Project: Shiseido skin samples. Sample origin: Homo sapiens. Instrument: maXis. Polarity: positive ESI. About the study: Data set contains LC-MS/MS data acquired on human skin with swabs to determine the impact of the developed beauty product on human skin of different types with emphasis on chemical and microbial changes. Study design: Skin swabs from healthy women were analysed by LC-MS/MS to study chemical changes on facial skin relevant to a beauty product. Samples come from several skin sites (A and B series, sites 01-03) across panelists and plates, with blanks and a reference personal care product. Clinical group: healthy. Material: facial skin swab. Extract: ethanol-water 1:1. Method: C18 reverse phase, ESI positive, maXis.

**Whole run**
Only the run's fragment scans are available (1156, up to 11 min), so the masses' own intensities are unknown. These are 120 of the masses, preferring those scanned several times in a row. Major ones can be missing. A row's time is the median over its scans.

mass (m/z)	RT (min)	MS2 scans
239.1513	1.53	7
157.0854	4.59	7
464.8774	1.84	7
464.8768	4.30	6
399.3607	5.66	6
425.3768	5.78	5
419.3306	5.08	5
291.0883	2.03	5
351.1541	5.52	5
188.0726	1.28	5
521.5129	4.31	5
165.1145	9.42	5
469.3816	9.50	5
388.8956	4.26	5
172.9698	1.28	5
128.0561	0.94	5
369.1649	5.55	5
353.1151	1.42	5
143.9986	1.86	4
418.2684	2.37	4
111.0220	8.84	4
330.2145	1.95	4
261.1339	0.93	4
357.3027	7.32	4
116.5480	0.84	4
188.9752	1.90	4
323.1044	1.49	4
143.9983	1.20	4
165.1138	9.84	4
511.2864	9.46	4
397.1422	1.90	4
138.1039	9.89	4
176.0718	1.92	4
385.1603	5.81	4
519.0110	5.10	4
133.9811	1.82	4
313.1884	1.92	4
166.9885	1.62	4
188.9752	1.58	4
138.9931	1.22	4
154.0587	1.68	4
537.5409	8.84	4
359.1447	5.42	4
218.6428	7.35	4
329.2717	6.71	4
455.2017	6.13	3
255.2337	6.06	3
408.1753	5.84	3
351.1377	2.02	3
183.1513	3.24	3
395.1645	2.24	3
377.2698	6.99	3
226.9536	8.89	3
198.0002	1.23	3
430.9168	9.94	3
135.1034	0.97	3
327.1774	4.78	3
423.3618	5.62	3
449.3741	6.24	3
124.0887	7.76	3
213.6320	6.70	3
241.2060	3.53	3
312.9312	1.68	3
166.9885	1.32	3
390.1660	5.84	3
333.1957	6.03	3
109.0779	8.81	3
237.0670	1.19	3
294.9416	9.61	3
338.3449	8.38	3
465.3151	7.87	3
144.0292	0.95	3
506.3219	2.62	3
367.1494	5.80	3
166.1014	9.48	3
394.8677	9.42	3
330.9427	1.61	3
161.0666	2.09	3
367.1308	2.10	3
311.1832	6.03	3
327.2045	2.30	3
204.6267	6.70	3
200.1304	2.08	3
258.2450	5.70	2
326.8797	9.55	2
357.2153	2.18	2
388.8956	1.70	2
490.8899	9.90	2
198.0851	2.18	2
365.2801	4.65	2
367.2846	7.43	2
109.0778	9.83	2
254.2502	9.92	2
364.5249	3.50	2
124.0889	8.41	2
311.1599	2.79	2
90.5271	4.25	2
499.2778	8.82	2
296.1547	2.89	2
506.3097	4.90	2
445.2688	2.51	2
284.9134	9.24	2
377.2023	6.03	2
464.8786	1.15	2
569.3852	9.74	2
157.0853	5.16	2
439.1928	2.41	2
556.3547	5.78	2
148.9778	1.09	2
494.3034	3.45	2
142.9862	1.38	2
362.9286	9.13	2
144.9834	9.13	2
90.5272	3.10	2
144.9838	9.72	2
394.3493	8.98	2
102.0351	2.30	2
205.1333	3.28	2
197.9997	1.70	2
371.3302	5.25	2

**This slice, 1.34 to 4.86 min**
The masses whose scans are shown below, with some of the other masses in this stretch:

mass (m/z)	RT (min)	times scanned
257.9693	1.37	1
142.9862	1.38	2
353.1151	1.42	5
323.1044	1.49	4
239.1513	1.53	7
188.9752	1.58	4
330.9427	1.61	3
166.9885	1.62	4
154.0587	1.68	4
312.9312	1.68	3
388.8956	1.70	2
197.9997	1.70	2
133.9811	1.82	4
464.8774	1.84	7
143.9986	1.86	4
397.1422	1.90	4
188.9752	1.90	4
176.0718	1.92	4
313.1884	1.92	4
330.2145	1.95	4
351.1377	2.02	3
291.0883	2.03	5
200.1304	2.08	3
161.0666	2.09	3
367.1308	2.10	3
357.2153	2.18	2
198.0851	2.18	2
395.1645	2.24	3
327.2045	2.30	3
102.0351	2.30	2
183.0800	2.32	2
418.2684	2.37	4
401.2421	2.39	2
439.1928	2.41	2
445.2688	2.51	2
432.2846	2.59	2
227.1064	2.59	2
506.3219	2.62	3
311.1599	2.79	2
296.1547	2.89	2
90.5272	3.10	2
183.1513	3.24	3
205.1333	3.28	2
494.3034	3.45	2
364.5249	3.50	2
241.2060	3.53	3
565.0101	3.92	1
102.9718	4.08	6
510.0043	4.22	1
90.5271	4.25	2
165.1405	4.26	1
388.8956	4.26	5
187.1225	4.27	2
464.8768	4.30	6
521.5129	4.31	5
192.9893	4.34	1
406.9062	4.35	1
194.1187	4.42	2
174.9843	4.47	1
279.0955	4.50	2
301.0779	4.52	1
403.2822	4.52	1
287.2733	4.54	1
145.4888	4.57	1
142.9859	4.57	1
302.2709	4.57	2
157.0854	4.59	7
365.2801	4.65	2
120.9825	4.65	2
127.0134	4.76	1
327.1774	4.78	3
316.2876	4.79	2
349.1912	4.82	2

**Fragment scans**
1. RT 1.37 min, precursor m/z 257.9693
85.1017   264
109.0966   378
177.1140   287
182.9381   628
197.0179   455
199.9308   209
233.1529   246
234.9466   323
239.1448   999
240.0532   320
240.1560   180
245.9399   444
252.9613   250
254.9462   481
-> Neutral losses: C2H5NO2 to 182.9381.

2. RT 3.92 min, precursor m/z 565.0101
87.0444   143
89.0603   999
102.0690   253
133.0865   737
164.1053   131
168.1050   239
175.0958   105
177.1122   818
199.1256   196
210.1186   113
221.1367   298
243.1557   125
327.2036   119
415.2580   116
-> Fragments with one fitting formula: 89.0603 C4H9O2+, 87.0444 C4H7O2+. Commonly read as 89.0603 (polyethylene glycol unit), though other structures fit.

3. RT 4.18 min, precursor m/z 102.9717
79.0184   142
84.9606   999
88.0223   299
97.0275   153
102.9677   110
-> Reads as inorganic or metal-containing ion. This scan alone may not settle the call. (p = 0.78)

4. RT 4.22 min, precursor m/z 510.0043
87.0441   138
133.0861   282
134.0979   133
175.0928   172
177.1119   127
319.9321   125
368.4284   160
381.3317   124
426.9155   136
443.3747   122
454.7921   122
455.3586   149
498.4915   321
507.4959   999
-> Fragments with one fitting formula: 87.0441 C4H7O2+.

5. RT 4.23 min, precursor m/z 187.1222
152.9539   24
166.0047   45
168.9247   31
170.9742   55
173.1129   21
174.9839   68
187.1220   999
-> Ion formula C10H16N2Na+; adduct and structure open. This ion alone may not settle the call.

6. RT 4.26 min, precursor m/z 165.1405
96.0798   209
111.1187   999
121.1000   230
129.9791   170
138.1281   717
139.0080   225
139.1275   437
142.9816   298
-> Ion C10H17N2+, likely [M+H]+ of C10H16N2; structure open. (p = 0.88).
Annotated peaks: 96.0798 C6H10N+ (C4H7N lost); 111.1187 C8H15+ (C2H2N2 lost); 121.1000 C9H13+ (CH4N2 lost); 138.1281 C9H16N+ (HCN lost)

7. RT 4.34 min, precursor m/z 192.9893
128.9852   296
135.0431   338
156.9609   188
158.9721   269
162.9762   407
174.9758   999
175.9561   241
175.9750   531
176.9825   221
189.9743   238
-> Ion formula probably C3H7NaO6P+. This scan alone may not settle the call. Much of the strong signal is not assigned to this ion.

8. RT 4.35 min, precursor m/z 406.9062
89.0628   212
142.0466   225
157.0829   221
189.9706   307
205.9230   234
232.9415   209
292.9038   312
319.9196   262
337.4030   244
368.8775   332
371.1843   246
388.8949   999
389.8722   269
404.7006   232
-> Neutral losses: H2O to 388.8949.

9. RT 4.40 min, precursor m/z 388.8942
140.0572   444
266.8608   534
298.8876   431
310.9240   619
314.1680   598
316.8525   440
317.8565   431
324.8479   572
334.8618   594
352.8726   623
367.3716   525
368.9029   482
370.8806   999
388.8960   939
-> Neutral losses: H2O to 370.8806, 2 H2O to 352.8726, 3 H2O to 334.8618.

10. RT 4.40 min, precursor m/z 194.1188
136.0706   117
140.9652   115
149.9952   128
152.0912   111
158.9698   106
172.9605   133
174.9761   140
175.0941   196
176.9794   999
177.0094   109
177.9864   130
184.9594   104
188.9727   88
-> Ion formula probably C11H16NO2+. This scan alone may not settle the call. Much of the strong signal is not assigned to this ion.

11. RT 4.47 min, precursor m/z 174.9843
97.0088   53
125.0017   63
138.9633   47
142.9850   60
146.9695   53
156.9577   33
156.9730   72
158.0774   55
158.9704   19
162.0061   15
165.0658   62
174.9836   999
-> Reads as inorganic or metal-containing ion. This scan alone may not settle the call. (p = 0.67)

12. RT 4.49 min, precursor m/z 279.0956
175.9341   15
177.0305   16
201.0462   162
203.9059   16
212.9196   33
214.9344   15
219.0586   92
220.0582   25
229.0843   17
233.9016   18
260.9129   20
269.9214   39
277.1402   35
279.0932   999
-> [M+H]+ of C18H15OP; best candidate, uncertain: Triphenylphosphine oxide, O=P(c1ccccc1)(c1ccccc1)c1ccccc1.

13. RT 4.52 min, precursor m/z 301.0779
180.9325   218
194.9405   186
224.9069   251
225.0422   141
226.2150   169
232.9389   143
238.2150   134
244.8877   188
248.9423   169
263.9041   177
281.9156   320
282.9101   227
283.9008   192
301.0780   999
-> Comes out with scan 12, and together they fit one molecule, C18H15OP, as [M+H]+ there and [M+Na]+ here. That would make the ion C18H15NaOP+.

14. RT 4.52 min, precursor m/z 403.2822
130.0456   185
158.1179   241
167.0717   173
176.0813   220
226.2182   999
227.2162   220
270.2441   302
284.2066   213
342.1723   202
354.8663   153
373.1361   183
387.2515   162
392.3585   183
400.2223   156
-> Ion formula probably C20H39N2O6+. This scan alone may not settle the call.

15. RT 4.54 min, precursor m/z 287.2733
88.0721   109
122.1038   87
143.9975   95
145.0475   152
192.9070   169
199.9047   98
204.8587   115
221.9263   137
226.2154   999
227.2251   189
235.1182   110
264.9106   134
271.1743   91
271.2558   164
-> Ion formula probably C16H35N2O2+. This scan alone may not settle the call. (p = 0.58).
Annotated peaks: 226.2154 C14H28NO+ (C2H7NO lost)
Structure candidates for C16H34N2O2 [M+H]+, most likely first: N-[2-(2-hydroxyethylamino)ethyl]dodecanamide, CCCCCCCCCCCC(=O)NCCNCCO (21%); none of these (79%)

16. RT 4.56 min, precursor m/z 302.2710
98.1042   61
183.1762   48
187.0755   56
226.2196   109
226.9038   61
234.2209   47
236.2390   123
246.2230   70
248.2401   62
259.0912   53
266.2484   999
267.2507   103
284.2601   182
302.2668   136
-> Ion C17H36NO3+, likely [M+H]+ of C17H35NO3; structure open. This scan alone may not settle the call. (p = 0.73).
Annotated peaks: 183.1762 C12H23O+; 234.2209 C16H28N+; 236.2390 C16H30N+; 248.2401 C17H30N+ (3 H2O lost); 266.2484 C17H32NO+ (2 H2O lost); 284.2601 C17H34NO2+ (H2O lost); 302.2668 C17H36NO3+ precursor

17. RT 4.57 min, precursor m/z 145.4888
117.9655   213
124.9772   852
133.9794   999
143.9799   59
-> Reads as inorganic or metal-containing ion. This scan alone may not settle the call. (p = 0.73)

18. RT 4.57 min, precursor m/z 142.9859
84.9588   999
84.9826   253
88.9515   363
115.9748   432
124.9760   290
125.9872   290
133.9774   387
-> Reads as inorganic or metal-containing ion. This scan alone may not settle the call. (p = 0.71)

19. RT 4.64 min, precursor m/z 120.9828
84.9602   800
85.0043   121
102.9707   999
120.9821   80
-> Reads as inorganic or metal-containing ion. This scan alone may not settle the call. (p = 0.78)

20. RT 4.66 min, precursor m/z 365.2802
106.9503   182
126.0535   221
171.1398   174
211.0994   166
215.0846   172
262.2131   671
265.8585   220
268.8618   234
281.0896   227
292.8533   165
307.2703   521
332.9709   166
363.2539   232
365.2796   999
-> Ion formula probably C19H38N2NaO3+. This scan alone may not settle the call.

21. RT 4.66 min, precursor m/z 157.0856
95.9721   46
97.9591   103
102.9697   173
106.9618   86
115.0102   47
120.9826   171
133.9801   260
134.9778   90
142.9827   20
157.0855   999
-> Reads as inorganic or metal-containing ion. This scan alone may not settle the call. (p = 0.77)

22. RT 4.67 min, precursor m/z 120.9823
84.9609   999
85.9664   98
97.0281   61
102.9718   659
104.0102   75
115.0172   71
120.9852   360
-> Reads as inorganic or metal-containing ion. This scan alone may not settle the call. (p = 0.63)

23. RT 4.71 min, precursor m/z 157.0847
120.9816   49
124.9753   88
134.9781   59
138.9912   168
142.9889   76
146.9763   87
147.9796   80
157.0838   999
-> Reads as inorganic or metal-containing ion. This scan alone may not settle the call. (p = 0.71)

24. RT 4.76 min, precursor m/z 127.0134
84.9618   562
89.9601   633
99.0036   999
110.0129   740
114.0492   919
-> Reads as inorganic or metal-containing ion. This scan alone may not settle the call. (p = 0.56)

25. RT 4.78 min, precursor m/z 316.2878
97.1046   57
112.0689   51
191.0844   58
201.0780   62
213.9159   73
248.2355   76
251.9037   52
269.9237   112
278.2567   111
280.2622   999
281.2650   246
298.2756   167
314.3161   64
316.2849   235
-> Ion formula probably C18H38NO3+. (p = 0.82).
Annotated peaks: 248.2355 C17H30N+; 280.2622 C18H34NO+ (2 H2O lost); 298.2756 C18H36NO2+ (H2O lost); 316.2849 C18H38NO3+ precursor
Structure candidates for C18H34O3 [M+NH4]+, most likely first: FA 18:1+1O, CCCCCCCCC1OC1CCCCCCCC(=O)O (10%); none of these (90%)

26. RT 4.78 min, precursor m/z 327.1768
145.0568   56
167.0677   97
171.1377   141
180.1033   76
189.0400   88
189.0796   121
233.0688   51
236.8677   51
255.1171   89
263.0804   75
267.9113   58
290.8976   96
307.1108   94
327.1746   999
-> Not annotated.

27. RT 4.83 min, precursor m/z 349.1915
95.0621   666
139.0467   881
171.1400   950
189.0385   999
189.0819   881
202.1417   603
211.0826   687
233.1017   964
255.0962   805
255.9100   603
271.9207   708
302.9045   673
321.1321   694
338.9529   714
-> Fragments with one fitting formula: 171.1400 C10H19O2+, 95.0621 C5H7N2+.

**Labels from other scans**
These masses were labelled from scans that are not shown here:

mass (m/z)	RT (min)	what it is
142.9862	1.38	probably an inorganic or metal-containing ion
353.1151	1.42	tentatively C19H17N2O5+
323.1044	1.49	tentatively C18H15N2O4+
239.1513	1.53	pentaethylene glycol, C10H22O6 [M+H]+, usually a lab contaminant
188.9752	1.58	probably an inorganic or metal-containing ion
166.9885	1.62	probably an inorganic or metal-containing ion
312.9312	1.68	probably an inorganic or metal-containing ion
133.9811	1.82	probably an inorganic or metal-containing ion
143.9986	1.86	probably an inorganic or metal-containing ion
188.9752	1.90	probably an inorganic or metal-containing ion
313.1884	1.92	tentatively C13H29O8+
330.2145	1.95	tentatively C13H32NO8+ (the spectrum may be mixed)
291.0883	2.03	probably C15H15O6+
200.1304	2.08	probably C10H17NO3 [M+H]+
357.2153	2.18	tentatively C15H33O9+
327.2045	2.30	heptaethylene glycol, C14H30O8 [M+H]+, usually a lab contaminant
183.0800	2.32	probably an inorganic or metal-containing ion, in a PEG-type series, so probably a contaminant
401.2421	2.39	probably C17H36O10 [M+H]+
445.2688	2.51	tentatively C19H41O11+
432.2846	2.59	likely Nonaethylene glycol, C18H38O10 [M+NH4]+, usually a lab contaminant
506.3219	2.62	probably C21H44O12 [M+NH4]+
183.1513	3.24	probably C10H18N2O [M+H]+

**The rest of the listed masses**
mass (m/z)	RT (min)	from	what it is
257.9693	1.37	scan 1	no label
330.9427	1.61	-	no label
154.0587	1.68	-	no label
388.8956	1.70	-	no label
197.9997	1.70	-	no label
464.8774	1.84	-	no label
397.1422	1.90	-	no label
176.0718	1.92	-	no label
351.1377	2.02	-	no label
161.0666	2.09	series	likely an ethoxylated polymer, one of a series 44.026 Da apart in neutral mass
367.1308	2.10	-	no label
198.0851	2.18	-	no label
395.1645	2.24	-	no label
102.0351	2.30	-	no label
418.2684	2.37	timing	probably [M+NH4]+ of the molecule that gives 401.2421 (C17H36O10)
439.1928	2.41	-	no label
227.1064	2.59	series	likely an ethoxylated polymer, one of a series 44.026 Da apart in neutral mass
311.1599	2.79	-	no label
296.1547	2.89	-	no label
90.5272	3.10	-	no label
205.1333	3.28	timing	probably [M+Na]+ of the molecule that gives 183.1513 (C10H18N2O)
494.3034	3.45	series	likely an ethoxylated polymer, one of a series 44.026 Da apart in neutral mass
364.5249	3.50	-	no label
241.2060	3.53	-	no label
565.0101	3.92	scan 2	no label
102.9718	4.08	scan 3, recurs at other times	probably an inorganic or metal-containing ion (perhaps background, or a peak's tail)
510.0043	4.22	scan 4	no label
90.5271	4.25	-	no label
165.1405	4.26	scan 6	probably C10H16N2 [M+H]+
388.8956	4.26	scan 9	no label
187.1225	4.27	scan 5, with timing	probably [M+Na]+ of the molecule that gives 165.1405 (C10H16N2)
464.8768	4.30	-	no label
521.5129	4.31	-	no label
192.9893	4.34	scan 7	tentatively C3H7NaO6P+ (the spectrum may be mixed)
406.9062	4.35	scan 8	no label
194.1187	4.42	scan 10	tentatively C11H16NO2+ (the spectrum may be mixed)
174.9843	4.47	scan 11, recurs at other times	probably an inorganic or metal-containing ion (perhaps background, or a peak's tail)
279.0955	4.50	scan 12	tentatively Triphenylphosphine oxide, C18H15OP [M+H]+, usually a lab contaminant
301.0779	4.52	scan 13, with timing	probably [M+Na]+ of the molecule that gives 279.0955 (tentatively Triphenylphosphine oxide), usually a lab contaminant
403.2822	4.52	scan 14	tentatively C20H39N2O6+
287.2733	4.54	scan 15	tentatively C16H35N2O2+
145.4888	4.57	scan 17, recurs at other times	probably an inorganic or metal-containing ion (perhaps background, or a peak's tail)
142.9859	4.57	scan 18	probably an inorganic or metal-containing ion
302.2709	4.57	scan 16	probably C17H35NO3 [M+H]+
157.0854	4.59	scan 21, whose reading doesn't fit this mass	no label
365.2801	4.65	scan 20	tentatively C19H38N2NaO3+
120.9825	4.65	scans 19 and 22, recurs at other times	probably an inorganic or metal-containing ion (perhaps background, or a peak's tail)
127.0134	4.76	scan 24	probably an inorganic or metal-containing ion
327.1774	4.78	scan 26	no label
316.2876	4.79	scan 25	tentatively C18H38NO3+
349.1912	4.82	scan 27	no label

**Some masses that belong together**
- At 2.39 min, 2 masses probably come from one molecule, C17H36O10: 401.2421 [M+H]+ and 418.2684 [M+NH4]+.
- At 3.24 min, 2 masses probably come from one molecule, C10H18N2O: 183.1513 [M+H]+ and 205.1333 [M+Na]+.
- At 4.26 min, 2 masses probably come from one molecule, C10H16N2: 165.1405 [M+H]+ and 187.1225 [M+Na]+.
- At 4.50 min, 2 masses probably come from one molecule, tentatively Triphenylphosphine oxide (C18H15OP), usually a lab contaminant: 279.0955 [M+H]+ and 301.0779 [M+Na]+.